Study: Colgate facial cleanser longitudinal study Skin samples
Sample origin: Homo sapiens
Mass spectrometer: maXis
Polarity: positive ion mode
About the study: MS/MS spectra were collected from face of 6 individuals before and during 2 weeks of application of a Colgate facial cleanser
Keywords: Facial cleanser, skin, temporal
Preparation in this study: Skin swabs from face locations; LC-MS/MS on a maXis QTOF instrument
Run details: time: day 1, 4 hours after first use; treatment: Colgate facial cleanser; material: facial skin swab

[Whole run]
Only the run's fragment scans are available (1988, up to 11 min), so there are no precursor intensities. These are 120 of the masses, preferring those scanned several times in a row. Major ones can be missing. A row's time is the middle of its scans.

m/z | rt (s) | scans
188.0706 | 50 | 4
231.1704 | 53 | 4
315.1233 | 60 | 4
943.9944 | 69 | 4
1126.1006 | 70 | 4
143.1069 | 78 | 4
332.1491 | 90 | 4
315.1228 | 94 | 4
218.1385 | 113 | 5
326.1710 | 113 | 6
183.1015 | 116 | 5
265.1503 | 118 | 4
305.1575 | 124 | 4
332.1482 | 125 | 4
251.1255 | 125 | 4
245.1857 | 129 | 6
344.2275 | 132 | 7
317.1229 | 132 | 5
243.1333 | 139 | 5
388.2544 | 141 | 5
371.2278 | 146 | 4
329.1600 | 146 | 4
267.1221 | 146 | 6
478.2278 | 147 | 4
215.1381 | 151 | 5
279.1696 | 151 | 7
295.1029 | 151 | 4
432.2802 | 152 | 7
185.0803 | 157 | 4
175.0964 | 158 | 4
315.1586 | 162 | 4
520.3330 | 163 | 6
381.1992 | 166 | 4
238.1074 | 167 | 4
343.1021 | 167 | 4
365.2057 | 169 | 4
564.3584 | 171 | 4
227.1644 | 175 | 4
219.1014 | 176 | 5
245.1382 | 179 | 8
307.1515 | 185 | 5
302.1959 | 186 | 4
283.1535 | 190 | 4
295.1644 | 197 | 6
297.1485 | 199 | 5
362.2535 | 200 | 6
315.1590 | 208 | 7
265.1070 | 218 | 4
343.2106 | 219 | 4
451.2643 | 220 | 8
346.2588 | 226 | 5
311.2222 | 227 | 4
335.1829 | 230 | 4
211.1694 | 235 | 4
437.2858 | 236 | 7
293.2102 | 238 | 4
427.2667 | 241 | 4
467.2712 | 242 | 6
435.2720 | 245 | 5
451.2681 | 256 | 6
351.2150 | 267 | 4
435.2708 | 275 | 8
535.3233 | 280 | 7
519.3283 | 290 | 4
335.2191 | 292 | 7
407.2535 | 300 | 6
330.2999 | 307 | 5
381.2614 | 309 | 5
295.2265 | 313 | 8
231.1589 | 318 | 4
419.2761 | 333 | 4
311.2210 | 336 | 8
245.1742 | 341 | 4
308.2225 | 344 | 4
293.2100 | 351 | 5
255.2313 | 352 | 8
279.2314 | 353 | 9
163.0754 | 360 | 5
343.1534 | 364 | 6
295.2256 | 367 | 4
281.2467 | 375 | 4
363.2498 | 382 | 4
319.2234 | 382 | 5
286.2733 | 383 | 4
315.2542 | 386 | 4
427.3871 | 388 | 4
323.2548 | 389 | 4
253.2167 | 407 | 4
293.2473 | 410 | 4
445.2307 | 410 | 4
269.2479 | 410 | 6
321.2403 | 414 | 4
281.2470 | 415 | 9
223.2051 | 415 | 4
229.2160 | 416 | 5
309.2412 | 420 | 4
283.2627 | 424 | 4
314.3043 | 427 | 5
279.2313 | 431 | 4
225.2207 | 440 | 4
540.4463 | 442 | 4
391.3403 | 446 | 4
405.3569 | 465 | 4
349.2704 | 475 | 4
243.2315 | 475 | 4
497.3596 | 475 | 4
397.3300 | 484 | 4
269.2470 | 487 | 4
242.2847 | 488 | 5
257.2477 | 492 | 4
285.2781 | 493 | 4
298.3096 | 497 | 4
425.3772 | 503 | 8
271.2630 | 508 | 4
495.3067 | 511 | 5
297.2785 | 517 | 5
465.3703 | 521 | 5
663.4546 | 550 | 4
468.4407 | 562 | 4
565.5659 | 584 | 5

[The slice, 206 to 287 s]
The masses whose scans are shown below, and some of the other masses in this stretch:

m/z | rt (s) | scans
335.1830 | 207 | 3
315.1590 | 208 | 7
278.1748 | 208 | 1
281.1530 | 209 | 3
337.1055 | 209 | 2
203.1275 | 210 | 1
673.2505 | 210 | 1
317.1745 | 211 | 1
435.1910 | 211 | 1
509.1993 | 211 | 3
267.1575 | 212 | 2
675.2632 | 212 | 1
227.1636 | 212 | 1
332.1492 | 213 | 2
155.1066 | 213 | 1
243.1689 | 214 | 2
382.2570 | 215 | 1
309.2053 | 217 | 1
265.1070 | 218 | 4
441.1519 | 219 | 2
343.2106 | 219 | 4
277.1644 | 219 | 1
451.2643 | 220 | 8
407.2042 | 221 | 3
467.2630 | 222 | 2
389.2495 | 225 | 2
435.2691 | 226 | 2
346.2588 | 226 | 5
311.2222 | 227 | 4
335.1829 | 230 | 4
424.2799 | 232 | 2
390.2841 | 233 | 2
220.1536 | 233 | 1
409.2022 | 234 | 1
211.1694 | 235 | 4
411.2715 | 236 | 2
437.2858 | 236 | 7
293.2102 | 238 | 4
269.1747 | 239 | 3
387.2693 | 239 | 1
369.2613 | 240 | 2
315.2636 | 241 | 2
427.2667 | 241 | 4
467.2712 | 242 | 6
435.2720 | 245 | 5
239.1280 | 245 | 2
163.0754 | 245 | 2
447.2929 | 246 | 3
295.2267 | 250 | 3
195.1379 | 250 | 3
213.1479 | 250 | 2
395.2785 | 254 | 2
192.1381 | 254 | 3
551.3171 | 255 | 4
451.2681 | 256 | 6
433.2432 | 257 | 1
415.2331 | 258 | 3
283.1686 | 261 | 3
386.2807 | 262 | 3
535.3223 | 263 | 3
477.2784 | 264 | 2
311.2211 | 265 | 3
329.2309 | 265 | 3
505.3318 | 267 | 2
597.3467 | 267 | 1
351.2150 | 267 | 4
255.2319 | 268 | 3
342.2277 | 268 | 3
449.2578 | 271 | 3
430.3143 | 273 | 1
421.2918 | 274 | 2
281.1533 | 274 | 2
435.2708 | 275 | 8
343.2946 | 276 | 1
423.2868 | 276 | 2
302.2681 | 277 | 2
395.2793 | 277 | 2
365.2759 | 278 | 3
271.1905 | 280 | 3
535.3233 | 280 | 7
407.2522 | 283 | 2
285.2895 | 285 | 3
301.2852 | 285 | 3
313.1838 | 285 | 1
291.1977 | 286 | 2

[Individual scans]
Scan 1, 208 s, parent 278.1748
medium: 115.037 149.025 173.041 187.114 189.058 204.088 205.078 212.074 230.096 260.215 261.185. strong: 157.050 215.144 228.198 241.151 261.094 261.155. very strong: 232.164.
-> Tentative composition C16H24NO3+.

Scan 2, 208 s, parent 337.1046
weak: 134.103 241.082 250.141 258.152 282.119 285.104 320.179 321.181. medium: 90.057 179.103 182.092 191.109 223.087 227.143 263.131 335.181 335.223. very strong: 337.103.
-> Composition C18H18NaO5+; not identified further. Another ion of the same compound would help confirm this.

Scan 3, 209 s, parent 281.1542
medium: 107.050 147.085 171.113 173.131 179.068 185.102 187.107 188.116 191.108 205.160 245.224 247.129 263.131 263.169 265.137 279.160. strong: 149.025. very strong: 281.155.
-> Formula: undetermined. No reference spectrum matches.

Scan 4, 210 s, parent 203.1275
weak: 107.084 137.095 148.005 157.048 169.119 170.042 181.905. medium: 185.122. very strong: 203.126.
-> Composition C10H19O4+; not identified further. A better scan would help confirm this.

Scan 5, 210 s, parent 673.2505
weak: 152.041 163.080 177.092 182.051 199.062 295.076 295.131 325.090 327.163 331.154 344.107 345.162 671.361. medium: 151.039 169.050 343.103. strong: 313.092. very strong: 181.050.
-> Likely formula C34H40O14 ([M+H]+, ion C34H41O14+). Estimated probability 0.96. Likely class: Tannins.
Annotated peaks: 345.162 = C27H21+ | 343.103 = C15H19O9+ | 331.154 = C19H23O5+ | 327.163 = C13H27O9+ | 325.090 = C15H17O8+ | 313.092 = C14H17O8+ | 295.131 = C19H19O3+ | 181.050 = C9H9O4+ | 177.092 = C11H13O2+ | 169.050 = C8H9O4+ | 151.039 = C8H7O3+
Possible structures for C34H40O14 [M+H]+ (probability): 10% COc1cc(C(=O)OCC2OC(OCC3c4cc(CCCO)cc(OC)c4OC3c3ccc(O)c(OC)c3)C(O)C(O)C2O)ccc1O (in silico) | 6% COc1cc(OC2OC(COC(=O)c3ccc(O)c(OC)c3)C(O)C(O)C2O)cc(C2Oc3c(OC)cc(CCCO)cc3C2CO)c1 | 3% Saccharumoside A, COc1cc(C(=O)OCC2OC(Oc3ccc(C4Oc5c(OC)cc(CCCO)cc5C4CO)cc3OC)C(O)C(O)C2O)ccc1O | 81% not listed

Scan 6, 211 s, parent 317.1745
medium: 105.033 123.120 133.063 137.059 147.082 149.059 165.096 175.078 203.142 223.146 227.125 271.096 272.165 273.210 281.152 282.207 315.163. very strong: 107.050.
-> Likely formula C19H24O4 ([M+H]+, ion C19H25O4+). Some main peaks are unassigned, so the spectrum may be mixed.

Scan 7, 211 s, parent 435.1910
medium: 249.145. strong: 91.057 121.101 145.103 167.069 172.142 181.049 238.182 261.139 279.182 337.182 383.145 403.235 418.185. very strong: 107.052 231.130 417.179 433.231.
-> Losses from the precursor: H2O to 417.179. Small ions: 121.101 C9H13+. Formula: undetermined. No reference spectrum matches.

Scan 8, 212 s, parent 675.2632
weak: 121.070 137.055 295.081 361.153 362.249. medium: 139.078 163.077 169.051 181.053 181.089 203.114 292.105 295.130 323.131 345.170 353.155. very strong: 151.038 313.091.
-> Tentatively COc1cc(CC(CO)C(CO)Cc2ccc(OC3OC(COC(=O)c4ccc(O)c(OC)c4)C(O)C(O)C3O)c(OC)c2)ccc1O or a related isomer (C34H42O14, [M+H]+). Estimated probability 0.52. Likely class: Lignan glycosides. A better scan would help confirm this.
Annotated peaks: 353.155 = C25H21O2+ | 345.170 = C20H25O5+ | 323.131 = C13H23O9+ | 313.091 = C14H17O8+ | 295.130 = C19H19O3+ | 295.081 = C14H15O7+ | 151.038 = C8H7O3+
Possible structures for C34H42O14 [M+H]+ (probability): 39% COc1cc(CC(CO)C(CO)Cc2ccc(OC3OC(COC(=O)c4ccc(O)c(OC)c4)C(O)C(O)C3O)c(OC)c2)ccc1O | 61% not listed

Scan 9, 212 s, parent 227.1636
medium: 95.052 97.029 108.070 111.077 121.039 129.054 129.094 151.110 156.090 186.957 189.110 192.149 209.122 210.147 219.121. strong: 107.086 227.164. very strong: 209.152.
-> Likely formula C13H22O3 ([M+H]+, ion C13H23O3+).

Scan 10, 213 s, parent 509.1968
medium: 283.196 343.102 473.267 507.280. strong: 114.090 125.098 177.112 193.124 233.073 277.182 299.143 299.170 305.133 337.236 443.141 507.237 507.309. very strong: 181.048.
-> Tentative composition C25H33O11+. A better scan would help confirm this.

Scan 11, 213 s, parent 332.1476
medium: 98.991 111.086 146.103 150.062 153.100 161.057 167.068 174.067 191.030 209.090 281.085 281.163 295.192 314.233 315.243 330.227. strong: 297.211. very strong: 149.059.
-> Tentative composition C18H22NO5+. A better scan would help confirm this. Some main peaks are unassigned, so the spectrum may be mixed.

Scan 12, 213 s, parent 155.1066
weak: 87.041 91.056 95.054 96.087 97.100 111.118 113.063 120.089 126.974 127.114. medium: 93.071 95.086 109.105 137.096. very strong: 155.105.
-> Composition C9H15O2+; not identified further. A better scan would help confirm this.

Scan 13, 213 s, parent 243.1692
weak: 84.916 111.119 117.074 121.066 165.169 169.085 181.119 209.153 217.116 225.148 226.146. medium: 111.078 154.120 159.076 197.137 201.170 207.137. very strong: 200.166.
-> Tentative composition C12H23N2O3+. Estimated probability 0.58.
Annotated peaks: 200.166 = C11H22NO2+ loss of HNCO | 169.085 = C9H13O3+ loss of C3H10N2 | 159.076 = C6H11N2O3+ loss of C6H12 | 121.066 = C8H9O+

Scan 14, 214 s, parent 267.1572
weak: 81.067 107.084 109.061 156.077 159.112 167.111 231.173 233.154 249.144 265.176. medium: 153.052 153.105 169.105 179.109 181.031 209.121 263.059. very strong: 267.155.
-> Tentative composition C13H24NaO4+. A better scan would help confirm this.

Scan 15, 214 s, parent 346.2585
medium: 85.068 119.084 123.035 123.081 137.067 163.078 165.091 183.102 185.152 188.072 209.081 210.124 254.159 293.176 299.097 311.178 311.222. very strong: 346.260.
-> Tentative composition C18H36NO5+. A better scan would help confirm this.

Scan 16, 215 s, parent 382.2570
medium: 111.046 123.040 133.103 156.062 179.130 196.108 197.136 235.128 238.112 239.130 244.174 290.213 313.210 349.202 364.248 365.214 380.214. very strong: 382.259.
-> Tentative composition C21H36NO5+. A better scan would help confirm this.

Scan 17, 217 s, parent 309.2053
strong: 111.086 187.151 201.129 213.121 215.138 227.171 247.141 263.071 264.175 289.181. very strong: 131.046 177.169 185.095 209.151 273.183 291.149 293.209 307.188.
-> Composition C18H29O4+; not identified further. A better scan would help confirm this. Some main peaks are unassigned, so the spectrum may be mixed.

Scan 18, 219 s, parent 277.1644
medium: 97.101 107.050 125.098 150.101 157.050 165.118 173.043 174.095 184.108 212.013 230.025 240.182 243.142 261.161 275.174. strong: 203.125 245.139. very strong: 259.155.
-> Losses from the precursor: H2O to 259.155, CH4O to 245.139, C6H12O6 to 97.101. Small ions: 97.101 C7H13+. Formula: undetermined. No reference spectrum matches.

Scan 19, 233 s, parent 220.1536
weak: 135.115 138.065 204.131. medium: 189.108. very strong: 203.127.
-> Composition C10H22NO4+; not identified further. Estimated probability 0.98.
Annotated peaks: 203.127 = C10H19O4+ loss of NH3

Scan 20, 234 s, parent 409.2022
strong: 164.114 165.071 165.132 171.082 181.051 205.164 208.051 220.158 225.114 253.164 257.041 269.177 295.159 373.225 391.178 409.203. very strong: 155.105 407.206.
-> Losses from the precursor: HCl to 373.225. Formula: undetermined. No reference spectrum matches.

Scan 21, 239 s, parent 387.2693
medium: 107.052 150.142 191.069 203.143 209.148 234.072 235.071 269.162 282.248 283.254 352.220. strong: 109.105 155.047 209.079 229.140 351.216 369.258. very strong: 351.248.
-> Losses from the precursor: H2O to 369.258, 2 H2O to 351.248. Formula: undetermined. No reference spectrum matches.

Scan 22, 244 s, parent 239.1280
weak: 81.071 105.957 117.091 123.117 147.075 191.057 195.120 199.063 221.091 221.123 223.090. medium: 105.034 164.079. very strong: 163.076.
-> Likely formula C13H18O4 ([M+H]+, ion C13H19O4+). Estimated probability 0.99.
Annotated peaks: 163.076 = C10H11O2+ loss of C3H8O2 | 105.034 = C7H5O+ loss of C6H14O3

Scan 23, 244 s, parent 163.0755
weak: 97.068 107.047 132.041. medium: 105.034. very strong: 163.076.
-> Composition C10H11O2+; not identified further. May be an in-source fragment. Estimated probability 0.95.
Annotated peaks: 163.076 = C10H11O2+ (precursor) | 105.034 = C7H5O+ loss of C3H6O

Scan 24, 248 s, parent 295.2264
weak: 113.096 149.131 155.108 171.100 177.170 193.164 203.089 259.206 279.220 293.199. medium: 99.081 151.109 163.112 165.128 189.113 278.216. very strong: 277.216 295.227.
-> Composition C18H31O3+; not identified further. Estimated probability 1.00.
Annotated peaks: 295.227 = C18H31O3+ (precursor) | 277.216 = C18H29O2+ loss of H2O | 259.206 = C18H27O+ loss of 2 H2O | 165.128 = C11H17O+ loss of C7H14O2 | 163.112 = C11H15O+ loss of C7H16O2 | 149.131 = C11H17+ loss of C7H14O3 | 113.096 = C7H13O+ loss of C11H18O2 | 99.081 = C6H11O+ loss of C12H20O2

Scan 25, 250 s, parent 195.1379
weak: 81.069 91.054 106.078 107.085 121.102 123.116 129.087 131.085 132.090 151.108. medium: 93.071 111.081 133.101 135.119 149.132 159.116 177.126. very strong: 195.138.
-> Composition C12H19O2+; not identified further. Estimated probability 1.00.
Annotated peaks: 195.138 = C12H19O2+ (precursor) | 177.126 = C12H17O+ loss of H2O | 159.116 = C12H15+ loss of 2 H2O | 149.132 = C11H17+ loss of CH2O2 | 133.101 = C10H13+ loss of C2H6O2 | 131.085 = C10H11+ | 123.116 = C9H15+ loss of C3H4O2 | 111.081 = C7H11O+ loss of C5H8O | 107.085 = C8H11+ loss of C4H8O2 | 93.071 = C7H9+ loss of C5H10O2 | 91.054 = C7H7+ loss of C5H12O2 | 81.069 = C6H9+ loss of C6H10O2

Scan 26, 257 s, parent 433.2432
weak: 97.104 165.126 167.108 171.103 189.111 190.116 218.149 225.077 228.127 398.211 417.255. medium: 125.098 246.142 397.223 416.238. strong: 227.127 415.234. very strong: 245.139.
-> Tentative composition C21H37O9+.
Annotated peaks: 415.234 = C21H35O8+ loss of H2O | 397.223 = C21H33O7+ loss of 2 H2O | 245.139 = C12H21O5+ loss of C9H16O4 | 227.127 = C12H19O4+ | 189.111 = C9H17O4+ | 171.103 = C9H15O3+

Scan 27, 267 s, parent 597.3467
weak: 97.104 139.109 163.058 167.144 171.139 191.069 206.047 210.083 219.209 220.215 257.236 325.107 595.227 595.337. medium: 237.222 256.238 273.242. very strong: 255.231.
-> Likely formula C28H52O13 ([M+H]+, ion C28H53O13+). Estimated probability 0.94.
Annotated peaks: 273.242 = C16H33O3+ | 255.231 = C16H31O2+ | 237.222 = C16H29O+ | 219.209 = C16H27+

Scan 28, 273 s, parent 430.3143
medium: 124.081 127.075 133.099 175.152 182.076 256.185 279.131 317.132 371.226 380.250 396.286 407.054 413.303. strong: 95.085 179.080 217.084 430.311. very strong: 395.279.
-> Losses from the precursor: H2O + NH3 to 395.279. Small ions: 95.085 C7H11+. Formula: undetermined. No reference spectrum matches.

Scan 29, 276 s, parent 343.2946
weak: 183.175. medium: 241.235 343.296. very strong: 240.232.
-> Composition C19H39N2O3+; not identified further. Estimated probability 1.00.
Annotated peaks: 343.296 = C19H39N2O3+ (precursor) | 240.232 = C15H30NO+ loss of C4H9NO2

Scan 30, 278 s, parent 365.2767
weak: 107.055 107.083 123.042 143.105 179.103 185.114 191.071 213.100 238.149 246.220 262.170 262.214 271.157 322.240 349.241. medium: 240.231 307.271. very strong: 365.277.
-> [M+Na]+ of C19H38N2O3: Lauramidopropyl betaine, CCCCCCCCCCCC(=O)NCCC[N+](C)(C)CC(=O)[O-], or an isomer much like it.

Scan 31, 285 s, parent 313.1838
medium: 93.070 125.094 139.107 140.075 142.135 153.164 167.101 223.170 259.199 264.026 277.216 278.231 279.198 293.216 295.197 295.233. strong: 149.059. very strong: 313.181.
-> Losses from the precursor: H2S to 279.198. Small ions: 153.164 C11H21+, 93.070 C7H9+. Formula: undetermined. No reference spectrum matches.

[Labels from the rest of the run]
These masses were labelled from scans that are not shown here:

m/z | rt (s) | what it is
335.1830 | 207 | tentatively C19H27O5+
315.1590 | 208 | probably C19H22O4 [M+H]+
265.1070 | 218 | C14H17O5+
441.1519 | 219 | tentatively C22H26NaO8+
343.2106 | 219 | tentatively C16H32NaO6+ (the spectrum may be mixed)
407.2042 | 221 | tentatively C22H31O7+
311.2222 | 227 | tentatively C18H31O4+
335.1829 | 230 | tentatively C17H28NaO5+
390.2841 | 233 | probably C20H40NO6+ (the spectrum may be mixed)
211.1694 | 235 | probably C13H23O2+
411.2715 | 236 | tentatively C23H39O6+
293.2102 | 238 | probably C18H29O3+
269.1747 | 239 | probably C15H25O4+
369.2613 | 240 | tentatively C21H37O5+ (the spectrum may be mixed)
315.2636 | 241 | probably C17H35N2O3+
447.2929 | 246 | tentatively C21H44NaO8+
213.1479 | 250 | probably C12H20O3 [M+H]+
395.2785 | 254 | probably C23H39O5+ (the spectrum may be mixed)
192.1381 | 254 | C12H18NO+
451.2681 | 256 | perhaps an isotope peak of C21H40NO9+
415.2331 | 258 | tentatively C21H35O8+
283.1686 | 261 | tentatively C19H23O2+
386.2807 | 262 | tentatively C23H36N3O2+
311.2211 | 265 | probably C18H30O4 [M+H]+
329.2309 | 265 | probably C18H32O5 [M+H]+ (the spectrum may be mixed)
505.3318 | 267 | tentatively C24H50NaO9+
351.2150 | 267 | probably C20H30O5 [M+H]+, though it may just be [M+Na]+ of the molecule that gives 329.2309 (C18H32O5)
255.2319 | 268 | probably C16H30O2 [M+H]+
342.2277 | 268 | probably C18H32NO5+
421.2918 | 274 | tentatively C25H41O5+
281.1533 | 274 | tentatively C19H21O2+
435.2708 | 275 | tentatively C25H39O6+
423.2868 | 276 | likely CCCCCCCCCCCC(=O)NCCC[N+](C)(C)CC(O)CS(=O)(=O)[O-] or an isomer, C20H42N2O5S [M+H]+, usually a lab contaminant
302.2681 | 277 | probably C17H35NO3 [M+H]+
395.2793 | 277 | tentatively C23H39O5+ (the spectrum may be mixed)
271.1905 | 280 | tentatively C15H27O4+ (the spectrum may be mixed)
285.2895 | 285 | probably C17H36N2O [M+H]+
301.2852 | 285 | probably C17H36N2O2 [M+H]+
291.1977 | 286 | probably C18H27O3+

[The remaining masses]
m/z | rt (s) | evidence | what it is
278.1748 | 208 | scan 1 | tentatively C16H24NO3+
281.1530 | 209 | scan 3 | unknown
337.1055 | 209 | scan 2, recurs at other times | probably C18H18NaO5+ (perhaps background, or a peak's tail)
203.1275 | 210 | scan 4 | probably C10H19O4+
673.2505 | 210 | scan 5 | probably C34H40O14 [M+H]+
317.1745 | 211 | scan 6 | probably C19H24O4 [M+H]+ (the spectrum may be mixed)
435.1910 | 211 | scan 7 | unknown
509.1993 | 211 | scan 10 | tentatively C25H33O11+
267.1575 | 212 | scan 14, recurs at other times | tentatively C13H24NaO4+ (perhaps background, or a peak's tail)
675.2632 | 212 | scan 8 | tentatively COc1cc(CC(CO)C(CO)Cc2ccc(OC3OC(COC(=O)c4ccc(O)c(OC)c4)C(O)C(O)C3O)c(OC)c2)ccc1O or an isomer, C34H42O14 [M+H]+
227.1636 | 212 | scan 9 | probably C13H22O3 [M+H]+
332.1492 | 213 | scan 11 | tentatively C18H22NO5+ (the spectrum may be mixed)
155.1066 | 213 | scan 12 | probably C9H15O2+
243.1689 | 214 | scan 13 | tentatively C12H23N2O3+
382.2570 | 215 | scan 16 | tentatively C21H36NO5+
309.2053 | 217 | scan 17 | probably C18H29O4+ (the spectrum may be mixed)
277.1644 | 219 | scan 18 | unknown
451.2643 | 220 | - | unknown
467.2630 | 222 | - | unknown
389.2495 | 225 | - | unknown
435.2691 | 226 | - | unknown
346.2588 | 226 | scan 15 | tentatively C18H36NO5+
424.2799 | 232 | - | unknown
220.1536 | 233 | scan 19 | C10H22NO4+
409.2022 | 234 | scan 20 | unknown
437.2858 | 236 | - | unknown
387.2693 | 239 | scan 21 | unknown
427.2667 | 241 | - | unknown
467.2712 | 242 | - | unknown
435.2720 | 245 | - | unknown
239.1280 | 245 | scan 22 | probably C13H18O4 [M+H]+
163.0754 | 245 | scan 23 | C10H11O2+
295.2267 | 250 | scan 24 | C18H31O3+
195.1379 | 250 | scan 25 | C12H19O2+
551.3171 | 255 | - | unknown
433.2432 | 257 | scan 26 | tentatively C21H37O9+
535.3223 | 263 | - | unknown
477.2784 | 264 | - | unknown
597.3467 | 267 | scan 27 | probably C28H52O13 [M+H]+
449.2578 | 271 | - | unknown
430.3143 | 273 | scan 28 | unknown
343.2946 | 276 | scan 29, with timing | probably [M+H]+ of the molecule that gives 365.2759 (likely Lauramidopropyl betaine or an isomer), usually a lab contaminant
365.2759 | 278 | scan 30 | likely Lauramidopropyl betaine or an isomer, C19H38N2O3 [M+Na]+, usually a lab contaminant
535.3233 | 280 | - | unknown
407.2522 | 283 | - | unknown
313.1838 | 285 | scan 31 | unknown

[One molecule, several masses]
- At 278 s, 2 masses probably come from one molecule, likely Lauramidopropyl betaine or an isomer (C19H38N2O3), usually a lab contaminant: 365.2759 [M+Na]+ and 343.2946 [M+H]+.